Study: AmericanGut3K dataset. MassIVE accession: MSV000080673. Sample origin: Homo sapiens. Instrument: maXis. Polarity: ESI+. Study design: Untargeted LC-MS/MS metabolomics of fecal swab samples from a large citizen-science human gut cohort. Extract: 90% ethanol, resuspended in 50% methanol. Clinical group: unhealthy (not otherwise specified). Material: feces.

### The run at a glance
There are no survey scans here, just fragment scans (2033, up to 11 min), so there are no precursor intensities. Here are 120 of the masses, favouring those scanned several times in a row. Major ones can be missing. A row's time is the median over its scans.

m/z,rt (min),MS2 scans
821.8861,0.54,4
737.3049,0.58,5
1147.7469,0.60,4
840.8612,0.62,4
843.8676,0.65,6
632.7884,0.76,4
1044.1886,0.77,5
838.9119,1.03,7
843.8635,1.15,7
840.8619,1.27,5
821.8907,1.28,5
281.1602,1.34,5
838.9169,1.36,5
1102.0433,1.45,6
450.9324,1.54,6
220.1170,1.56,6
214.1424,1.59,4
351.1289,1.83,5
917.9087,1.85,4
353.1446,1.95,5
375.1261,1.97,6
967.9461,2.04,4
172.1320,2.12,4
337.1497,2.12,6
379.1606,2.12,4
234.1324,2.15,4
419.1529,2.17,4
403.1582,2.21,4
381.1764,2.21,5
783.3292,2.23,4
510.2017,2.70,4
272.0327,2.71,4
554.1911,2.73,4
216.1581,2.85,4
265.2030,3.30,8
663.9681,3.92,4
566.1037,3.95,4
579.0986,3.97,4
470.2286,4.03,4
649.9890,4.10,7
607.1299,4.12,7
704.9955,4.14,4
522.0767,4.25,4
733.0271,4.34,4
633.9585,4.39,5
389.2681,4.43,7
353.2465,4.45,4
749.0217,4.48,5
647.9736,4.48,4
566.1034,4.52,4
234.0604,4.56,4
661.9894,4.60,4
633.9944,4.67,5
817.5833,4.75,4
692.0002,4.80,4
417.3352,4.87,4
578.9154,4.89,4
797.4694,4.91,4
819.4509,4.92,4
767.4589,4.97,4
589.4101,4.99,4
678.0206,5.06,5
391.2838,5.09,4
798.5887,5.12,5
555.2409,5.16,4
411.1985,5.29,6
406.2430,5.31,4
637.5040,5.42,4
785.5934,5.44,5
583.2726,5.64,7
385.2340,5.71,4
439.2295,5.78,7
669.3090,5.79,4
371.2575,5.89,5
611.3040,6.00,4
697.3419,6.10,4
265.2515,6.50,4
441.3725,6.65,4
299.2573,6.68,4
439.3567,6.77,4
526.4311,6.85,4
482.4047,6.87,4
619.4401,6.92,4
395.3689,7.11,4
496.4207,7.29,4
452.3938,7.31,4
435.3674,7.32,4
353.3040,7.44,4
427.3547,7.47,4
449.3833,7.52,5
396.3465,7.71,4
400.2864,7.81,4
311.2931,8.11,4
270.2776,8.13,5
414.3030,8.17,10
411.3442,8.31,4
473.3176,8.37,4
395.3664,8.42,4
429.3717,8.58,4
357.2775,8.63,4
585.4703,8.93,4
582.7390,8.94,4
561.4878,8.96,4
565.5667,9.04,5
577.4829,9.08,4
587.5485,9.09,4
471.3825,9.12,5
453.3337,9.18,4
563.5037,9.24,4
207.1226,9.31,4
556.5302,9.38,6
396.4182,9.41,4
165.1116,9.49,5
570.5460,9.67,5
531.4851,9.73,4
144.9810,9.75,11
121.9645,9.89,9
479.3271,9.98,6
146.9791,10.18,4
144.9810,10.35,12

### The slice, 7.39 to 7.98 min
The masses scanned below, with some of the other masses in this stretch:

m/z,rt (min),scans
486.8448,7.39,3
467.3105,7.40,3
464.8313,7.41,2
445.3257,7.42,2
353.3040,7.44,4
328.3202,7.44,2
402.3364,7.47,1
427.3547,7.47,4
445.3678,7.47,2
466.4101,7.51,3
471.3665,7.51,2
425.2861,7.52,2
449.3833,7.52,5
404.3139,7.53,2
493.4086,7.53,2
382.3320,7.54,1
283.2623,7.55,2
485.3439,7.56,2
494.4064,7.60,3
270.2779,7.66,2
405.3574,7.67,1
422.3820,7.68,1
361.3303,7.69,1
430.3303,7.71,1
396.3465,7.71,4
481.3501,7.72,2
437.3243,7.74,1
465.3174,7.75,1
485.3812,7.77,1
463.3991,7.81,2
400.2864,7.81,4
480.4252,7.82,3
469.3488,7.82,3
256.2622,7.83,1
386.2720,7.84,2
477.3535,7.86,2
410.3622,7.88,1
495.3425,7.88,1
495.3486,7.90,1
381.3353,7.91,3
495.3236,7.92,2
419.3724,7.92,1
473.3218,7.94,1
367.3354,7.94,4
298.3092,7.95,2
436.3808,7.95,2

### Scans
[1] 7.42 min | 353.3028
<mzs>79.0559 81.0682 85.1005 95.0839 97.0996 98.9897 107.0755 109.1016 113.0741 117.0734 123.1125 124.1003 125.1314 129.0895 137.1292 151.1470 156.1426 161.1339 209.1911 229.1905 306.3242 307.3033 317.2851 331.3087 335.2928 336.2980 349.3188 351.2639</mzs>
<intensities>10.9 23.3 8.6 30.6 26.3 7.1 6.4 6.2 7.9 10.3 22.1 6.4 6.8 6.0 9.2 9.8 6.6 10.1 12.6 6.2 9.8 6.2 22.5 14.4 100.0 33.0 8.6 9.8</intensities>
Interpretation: Ion formula probably C22H41O3+.
Annotated peaks: 335.2928 = C22H39O2+ (loss of H2O) | 151.1470 = C11H19+ | 129.0895 = C7H13O2+ | 125.1314 = C9H17+ | 97.0996 = C7H13+ | 95.0839 = C7H11+ | 85.1005 = C6H13+ | 81.0682 = C6H9+

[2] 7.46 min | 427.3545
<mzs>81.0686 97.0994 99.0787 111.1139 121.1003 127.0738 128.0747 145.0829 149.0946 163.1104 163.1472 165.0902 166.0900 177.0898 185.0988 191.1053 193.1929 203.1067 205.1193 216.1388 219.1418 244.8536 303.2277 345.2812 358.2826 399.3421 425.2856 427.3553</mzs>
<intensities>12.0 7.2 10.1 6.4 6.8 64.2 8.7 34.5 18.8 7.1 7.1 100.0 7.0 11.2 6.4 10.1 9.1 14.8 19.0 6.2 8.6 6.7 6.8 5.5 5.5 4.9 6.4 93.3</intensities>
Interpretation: C29H47O2+; most likely C29H46O2 as [M+H]+. No structure assigned.
Chance of each structure for C29H46O2 [M+H]+: CC(C)=CCCC(C)=CCCC(C)CCCC1(C)CCc2c(C)c(O)c(C)c(C)c2O1, p=0.38 | Cc1c(C)c2c(c(C)c1O)CCC(C)(CCCC(C)CC=CC(C)C=CCC(C)C)O2, p=0.07 | other, p=0.55
Annotated peaks: 427.3553 = precursor | 303.2277 = C20H31O2+ | 205.1193 = C13H17O2+ | 193.1929 = C14H25+ | 191.1053 = C12H15O2+ | 177.0898 = C11H13O2+ | 165.0902 = C10H13O2+ | 163.1472 = C12H19+ | 163.1104 = C11H15O+ | 149.0946 = C10H13O+ | 127.0738 = C7H11O2+ | 121.1003 = C9H13+ | 99.0787 = C6H11O+ | 97.0994 = C7H13+ | 81.0686 = C6H9+

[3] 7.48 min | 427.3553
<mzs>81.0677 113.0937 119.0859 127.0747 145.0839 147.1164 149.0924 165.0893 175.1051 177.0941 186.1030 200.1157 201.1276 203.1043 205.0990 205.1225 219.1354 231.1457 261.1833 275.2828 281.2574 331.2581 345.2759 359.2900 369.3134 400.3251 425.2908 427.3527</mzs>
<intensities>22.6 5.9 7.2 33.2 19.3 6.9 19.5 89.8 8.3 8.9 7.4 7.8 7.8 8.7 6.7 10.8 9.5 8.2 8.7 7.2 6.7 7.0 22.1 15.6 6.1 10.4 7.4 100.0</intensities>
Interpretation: Ion formula probably C29H47O2+.
Chance of each structure for C29H46O2 [M+H]+: CC(C)=CCCC(C)=CCCC(C)CCCC1(C)CCc2c(C)c(O)c(C)c(C)c2O1, p=0.38 | CC(C)=CCCC(C)=CCCC(C)=CCCC(C)CCc1c(C)c(O)c(C)c(C)c1O, p=0.08 | Cc1c(C)c2c(c(C)c1O)CCC(C)(CCCC(C)CC=CC(C)C=CCC(C)C)O2, p=0.07 | other, p=0.47
Annotated peaks: 427.3527 = precursor | 369.3134 = C26H41O+ (loss of C3H6O) | 359.2900 = C24H39O2+ (loss of C5H8) | 345.2759 = C23H37O2+ (loss of C6H10) | 331.2581 = C22H35O2+ (loss of C7H12) | 261.1833 = C17H25O2+ | 219.1354 = C14H19O2+ | 203.1043 = C13H15O2+ | 165.0893 = C10H13O2+ | 147.1164 = C11H15+ | 127.0747 = C7H11O2+

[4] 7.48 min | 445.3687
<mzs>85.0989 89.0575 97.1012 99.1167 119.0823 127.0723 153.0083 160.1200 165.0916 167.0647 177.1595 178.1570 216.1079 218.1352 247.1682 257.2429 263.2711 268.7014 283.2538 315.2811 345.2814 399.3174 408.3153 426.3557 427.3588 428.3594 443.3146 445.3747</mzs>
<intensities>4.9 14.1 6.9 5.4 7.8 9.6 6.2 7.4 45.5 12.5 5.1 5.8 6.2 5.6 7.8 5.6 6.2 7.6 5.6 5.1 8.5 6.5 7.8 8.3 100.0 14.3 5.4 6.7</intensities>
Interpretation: Ion formula probably C29H49O3+.

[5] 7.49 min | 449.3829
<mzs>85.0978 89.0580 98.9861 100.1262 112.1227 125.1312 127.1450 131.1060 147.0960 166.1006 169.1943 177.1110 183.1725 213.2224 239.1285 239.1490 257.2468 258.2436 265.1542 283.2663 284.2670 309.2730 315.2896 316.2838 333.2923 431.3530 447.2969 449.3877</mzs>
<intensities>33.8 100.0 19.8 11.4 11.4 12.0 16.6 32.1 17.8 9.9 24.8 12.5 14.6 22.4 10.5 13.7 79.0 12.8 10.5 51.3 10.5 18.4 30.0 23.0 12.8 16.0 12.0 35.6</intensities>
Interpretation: Ion formula probably C25H53O6+.

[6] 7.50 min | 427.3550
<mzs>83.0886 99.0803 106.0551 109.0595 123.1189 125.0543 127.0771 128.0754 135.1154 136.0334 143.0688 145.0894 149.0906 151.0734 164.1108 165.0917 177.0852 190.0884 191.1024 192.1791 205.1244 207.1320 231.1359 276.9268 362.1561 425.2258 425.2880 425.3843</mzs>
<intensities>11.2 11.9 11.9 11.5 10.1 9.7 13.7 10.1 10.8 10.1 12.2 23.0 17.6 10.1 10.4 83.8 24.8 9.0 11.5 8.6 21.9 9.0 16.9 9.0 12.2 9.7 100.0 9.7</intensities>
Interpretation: Ion formula probably C29H47O2+.

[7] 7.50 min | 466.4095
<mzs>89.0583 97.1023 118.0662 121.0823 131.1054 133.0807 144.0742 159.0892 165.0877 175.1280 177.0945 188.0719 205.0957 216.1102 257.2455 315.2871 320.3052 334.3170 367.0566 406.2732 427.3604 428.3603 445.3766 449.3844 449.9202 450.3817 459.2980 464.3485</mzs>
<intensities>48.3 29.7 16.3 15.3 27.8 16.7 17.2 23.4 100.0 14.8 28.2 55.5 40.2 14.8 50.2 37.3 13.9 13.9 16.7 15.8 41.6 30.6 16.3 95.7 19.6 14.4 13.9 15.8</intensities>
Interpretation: Ion formula probably C25H56NO6+. A better scan would help confirm this. Much of the strong signal is not assigned to this ion.

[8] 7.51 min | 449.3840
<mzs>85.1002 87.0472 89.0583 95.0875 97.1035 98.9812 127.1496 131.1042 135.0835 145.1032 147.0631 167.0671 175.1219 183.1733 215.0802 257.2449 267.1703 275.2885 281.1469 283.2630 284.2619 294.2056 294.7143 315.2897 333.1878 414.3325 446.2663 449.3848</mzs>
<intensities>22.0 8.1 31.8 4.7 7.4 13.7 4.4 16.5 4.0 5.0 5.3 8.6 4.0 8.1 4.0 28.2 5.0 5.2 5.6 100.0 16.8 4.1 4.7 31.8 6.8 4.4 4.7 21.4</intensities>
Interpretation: Ion formula probably C25H53O6+. A better scan would help confirm this. Much of the strong signal is not assigned to this ion.

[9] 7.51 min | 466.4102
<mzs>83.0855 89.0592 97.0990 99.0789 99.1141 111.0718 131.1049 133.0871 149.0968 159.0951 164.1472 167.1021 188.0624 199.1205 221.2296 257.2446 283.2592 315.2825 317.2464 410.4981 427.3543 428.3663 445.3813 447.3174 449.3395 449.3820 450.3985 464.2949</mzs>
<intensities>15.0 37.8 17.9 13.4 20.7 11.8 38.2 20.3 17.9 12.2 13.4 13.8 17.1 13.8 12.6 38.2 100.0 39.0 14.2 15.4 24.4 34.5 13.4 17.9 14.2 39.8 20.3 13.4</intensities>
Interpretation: Ion formula probably C25H56NO6+. A better scan would help confirm this. Much of the strong signal is not assigned to this ion.

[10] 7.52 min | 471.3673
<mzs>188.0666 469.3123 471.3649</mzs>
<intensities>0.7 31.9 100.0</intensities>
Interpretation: Ion formula probably C27H51O6+.

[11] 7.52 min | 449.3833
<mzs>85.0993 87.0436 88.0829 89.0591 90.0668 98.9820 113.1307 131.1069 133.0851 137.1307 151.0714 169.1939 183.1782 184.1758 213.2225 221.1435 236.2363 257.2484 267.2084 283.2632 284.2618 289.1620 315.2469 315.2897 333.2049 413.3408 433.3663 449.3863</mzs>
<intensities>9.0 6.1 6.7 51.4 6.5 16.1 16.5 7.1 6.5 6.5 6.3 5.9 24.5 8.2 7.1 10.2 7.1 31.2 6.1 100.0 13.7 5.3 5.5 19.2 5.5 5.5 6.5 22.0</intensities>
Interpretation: Ion formula probably C25H53O6+. A better scan would help confirm this. Much of the strong signal is not assigned to this ion.

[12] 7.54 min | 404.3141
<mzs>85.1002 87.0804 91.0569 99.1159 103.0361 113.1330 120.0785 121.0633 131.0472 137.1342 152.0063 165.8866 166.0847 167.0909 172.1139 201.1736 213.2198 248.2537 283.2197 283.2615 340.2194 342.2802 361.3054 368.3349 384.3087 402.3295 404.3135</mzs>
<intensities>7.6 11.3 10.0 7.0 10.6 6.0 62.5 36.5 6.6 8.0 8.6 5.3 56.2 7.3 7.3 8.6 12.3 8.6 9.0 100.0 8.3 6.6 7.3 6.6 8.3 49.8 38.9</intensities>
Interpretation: C25H42NO3+; most likely C25H41NO3 as [M+H]+. No structure assigned.
Annotated peaks: 404.3135 = precursor | 361.3054 = C24H41O2+ (loss of HNCO) | 283.2615 = C18H35O2+ | 213.2198 = C14H29O+ | 166.0847 = C9H12NO2+ | 131.0472 = C9H7O+ | 121.0633 = C8H9O+ | 99.1159 = C7H15+ | 87.0804 = C5H11O+ | 85.1002 = C6H13+

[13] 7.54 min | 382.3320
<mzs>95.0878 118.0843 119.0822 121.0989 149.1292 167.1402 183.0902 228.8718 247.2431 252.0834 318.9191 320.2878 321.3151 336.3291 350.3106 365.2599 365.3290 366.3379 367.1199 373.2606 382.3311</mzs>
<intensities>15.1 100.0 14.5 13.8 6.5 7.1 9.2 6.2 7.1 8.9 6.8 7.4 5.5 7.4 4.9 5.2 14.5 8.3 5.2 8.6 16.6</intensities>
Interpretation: Tentatively the lipid FA 18:1 amide of valine (C23H43NO3, [M+H]+).
Annotated peaks: 382.3311 = precursor | 321.3151 = C22H41O+ (loss of CH3NO2) | 118.0843 = C5H12NO2+

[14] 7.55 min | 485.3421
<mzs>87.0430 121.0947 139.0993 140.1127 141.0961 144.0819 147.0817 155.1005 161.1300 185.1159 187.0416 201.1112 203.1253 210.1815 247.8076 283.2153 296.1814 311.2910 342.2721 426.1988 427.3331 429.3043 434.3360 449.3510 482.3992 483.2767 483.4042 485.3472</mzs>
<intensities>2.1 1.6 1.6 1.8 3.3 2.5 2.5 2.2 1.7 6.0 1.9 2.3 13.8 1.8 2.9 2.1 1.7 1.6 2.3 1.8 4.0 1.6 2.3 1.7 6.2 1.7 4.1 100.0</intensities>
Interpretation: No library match. No formula scored well. Low-mass fragments fit 87.0430 C4H7O2+.

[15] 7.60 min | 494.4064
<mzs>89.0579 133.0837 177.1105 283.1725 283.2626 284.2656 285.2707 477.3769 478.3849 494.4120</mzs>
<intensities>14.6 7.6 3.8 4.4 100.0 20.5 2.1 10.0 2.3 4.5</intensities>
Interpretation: The ion is C26H56NO7+. Much of the strong signal is not assigned to this ion.

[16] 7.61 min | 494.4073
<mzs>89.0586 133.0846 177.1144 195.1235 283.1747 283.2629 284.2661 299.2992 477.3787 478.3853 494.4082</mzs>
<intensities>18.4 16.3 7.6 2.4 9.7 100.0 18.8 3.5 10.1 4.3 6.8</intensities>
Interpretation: The ion is C26H56NO7+. Much of the strong signal is not assigned to this ion.

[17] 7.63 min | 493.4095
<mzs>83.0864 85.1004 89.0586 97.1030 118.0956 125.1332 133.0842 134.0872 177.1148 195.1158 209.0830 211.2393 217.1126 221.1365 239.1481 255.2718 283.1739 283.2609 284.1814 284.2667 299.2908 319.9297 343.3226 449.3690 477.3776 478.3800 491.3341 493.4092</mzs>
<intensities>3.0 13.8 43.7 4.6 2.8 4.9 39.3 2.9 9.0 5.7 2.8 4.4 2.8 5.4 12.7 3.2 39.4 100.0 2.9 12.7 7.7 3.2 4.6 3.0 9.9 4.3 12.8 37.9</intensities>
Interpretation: C27H57O7+; most likely C27H56O7 as [M+H]+. No structure assigned.
Chance of each structure for C27H56O7 [M+H]+: CCCCCCCCCCCCCCCOCCOCCOCCOCCOCCOCCO, p=0.45 | other, p=0.55
Annotated peaks: 493.4092 = precursor | 477.3776 = C26H53O7+ (loss of CH4) | 299.2908 = C19H39O2+ | 283.1739 = C12H27O7+ | 239.1481 = C10H23O6+ | 211.2393 = C15H31+ | 85.1004 = C6H13+

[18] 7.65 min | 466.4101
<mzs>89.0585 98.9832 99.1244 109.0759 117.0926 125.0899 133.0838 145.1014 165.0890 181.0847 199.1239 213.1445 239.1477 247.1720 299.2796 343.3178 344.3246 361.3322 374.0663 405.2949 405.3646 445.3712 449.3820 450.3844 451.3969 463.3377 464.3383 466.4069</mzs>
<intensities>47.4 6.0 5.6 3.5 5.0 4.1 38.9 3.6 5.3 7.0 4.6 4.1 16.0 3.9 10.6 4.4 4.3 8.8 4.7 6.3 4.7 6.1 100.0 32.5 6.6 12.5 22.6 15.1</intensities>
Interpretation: [M+NH4]+ of C25H52O6; a weak lead is CCCCCCCCCCCCCCCOCCOCCOCCOCCOCCO or something close to it. A better scan would help confirm this.
Annotated peaks: 466.4069 = precursor | 449.3820 = C25H53O6+ (loss of NH3) | 239.1477 = C10H23O6+ | 165.0890 = C10H13O2+

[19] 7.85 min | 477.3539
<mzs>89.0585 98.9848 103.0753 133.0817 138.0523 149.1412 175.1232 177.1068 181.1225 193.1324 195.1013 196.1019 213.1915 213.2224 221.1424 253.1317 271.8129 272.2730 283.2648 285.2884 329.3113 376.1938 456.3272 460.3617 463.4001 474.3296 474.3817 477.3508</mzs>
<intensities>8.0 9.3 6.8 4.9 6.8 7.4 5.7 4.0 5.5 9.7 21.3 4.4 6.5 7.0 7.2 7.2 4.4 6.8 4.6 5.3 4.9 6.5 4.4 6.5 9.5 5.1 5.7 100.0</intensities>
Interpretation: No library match. No formula scored well. Low-mass fragments fit 103.0753 C5H11O2+, 89.0585 C4H9O2+.

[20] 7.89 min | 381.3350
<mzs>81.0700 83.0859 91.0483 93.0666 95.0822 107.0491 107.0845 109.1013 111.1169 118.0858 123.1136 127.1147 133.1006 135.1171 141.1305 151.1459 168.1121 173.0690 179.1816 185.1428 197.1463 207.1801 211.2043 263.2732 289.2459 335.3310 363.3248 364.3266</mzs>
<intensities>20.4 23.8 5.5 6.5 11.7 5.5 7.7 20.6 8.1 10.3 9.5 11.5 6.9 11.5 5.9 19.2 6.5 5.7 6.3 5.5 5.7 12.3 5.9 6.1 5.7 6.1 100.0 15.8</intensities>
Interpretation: The ion is C24H45O3+.
Annotated peaks: 363.3248 = C24H43O2+ (loss of H2O) | 263.2732 = C19H35+ | 211.2043 = C14H27O+ | 151.1459 = C11H19+ | 133.1006 = C10H13+ | 111.1169 = C8H15+ | 109.1013 = C8H13+ | 107.0845 = C8H11+ | 107.0491 = C7H7O+ | 83.0859 = C6H11+ | 81.0700 = C6H9+

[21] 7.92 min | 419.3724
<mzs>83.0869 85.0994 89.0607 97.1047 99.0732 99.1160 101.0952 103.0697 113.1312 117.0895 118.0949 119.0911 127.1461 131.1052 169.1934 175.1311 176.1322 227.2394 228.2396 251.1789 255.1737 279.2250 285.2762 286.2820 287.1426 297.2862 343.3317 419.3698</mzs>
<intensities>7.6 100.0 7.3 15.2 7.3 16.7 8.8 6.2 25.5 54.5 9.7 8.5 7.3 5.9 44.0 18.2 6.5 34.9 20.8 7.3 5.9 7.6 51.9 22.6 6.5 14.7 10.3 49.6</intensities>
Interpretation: C24H51O5+; most likely C24H50O5 as [M+H]+. No structure assigned.
Chance of each structure for C24H50O5 [M+H]+: CCCCCCCCCCCCOCC(C)OCC(C)OCC(C)OCC(C)O, p=0.48 | 2-[2-[2-(2-dodecoxypropoxy)propoxy]propoxy]propan-1-ol, CCCCCCCCCCCCOC(C)COC(C)COC(C)COC(C)CO, p=0.27 | other, p=0.25
Annotated peaks: 285.2762 = C18H37O2+ | 175.1311 = C9H19O3+ | 169.1934 = C12H25+ | 131.1052 = C7H15O2+ | 127.1461 = C9H19+ | 117.0895 = C6H13O2+ | 113.1312 = C8H17+ | 101.0952 = C6H13O+ | 99.1160 = C7H15+ | 85.0994 = C6H13+

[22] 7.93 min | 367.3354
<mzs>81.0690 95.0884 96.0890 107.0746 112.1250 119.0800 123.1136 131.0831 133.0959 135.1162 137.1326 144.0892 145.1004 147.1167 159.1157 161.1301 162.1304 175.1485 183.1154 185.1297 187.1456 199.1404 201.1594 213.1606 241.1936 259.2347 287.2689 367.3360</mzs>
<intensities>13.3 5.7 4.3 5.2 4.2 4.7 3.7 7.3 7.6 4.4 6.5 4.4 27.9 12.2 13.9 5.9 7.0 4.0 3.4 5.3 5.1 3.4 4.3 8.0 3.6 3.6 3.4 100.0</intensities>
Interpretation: The ion is C27H43+. Class: Steroids and steroid derivatives.
Annotated peaks: 367.3360 = precursor | 241.1936 = C18H25+ | 213.1606 = C16H21+ | 187.1456 = C14H19+ | 185.1297 = C14H17+ | 183.1154 = C14H15+ | 161.1301 = C12H17+ | 159.1157 = C12H15+ | 147.1167 = C11H15+ | 145.1004 = C11H13+ | 137.1326 = C10H17+ | 135.1162 = C10H15+ | 81.0690 = C6H9+

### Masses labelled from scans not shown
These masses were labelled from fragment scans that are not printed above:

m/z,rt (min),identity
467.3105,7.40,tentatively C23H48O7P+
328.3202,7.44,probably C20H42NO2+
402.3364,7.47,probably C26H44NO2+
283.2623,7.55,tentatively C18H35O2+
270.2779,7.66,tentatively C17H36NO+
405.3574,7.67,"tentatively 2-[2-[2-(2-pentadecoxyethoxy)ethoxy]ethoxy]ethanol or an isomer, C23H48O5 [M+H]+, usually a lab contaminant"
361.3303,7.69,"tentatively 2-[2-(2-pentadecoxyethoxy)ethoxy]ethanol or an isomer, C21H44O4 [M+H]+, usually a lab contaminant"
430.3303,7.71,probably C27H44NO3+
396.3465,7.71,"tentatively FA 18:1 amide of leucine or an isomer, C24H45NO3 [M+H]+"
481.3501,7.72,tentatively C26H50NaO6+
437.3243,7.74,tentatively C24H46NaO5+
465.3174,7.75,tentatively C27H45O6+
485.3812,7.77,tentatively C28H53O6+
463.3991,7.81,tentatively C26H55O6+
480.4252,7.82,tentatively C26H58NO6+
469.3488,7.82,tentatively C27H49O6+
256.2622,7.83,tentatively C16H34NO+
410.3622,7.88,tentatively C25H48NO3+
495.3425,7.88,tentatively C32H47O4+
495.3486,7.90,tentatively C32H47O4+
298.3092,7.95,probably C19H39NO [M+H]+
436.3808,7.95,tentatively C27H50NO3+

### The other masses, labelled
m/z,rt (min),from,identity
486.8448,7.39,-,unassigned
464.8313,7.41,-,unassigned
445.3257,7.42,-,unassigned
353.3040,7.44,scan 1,tentatively C22H41O3+
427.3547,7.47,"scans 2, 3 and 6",probably C29H46O2 [M+H]+
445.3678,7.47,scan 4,tentatively C29H49O3+
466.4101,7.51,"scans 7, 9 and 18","tentatively CCCCCCCCCCCCCCCOCCOCCOCCOCCOCCO or an isomer, C25H52O6 [M+NH4]+, usually a lab contaminant"
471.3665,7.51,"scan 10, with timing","tentatively C27H51O6+, though it may just be [M+Na]+ of the molecule that gives 466.4101 (tentatively CCCCCCCCCCCCCCCOCCOCCOCCOCCOCCO or an isomer), usually a lab contaminant"
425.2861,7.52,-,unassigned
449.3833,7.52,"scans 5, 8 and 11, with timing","probably [M+H]+ of the molecule that gives 466.4101 (tentatively CCCCCCCCCCCCCCCOCCOCCOCCOCCOCCO or an isomer), usually a lab contaminant"
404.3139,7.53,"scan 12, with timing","probably C25H41NO3 [M+H]+, though it may just be [M+Na]+ of the molecule that gives 382.3320 (tentatively FA 18:1 amide of valine)"
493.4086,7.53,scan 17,probably C27H56O7 [M+H]+
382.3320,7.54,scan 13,"tentatively FA 18:1 amide of valine, C23H43NO3 [M+H]+"
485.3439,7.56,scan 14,unassigned
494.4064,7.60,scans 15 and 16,probably C26H56NO7+ (the spectrum may be mixed)
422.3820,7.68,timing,"probably [M+NH4]+ of the molecule that gives 405.3574 (C23H48O5), usually a lab contaminant"
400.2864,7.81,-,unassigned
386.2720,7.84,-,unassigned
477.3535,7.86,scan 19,unassigned
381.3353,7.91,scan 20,C24H45O3+
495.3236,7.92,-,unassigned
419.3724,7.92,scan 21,probably C24H50O5 [M+H]+
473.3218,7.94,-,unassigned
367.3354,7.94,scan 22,C27H43+

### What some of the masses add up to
- At 7.51 min, 2 masses probably come from one molecule, tentatively CCCCCCCCCCCCCCCOCCOCCOCCOCCOCCO or an isomer (C25H52O6), usually a lab contaminant: 466.4101 [M+NH4]+ and 449.3833 [M+H]+.
- At 7.67 min, 2 masses probably come from one molecule, tentatively 2-[2-[2-(2-pentadecoxyethoxy)ethoxy]ethoxy]ethanol or an isomer (C23H48O5), usually a lab contaminant: 405.3574 [M+H]+ and 422.3820 [M+NH4]+.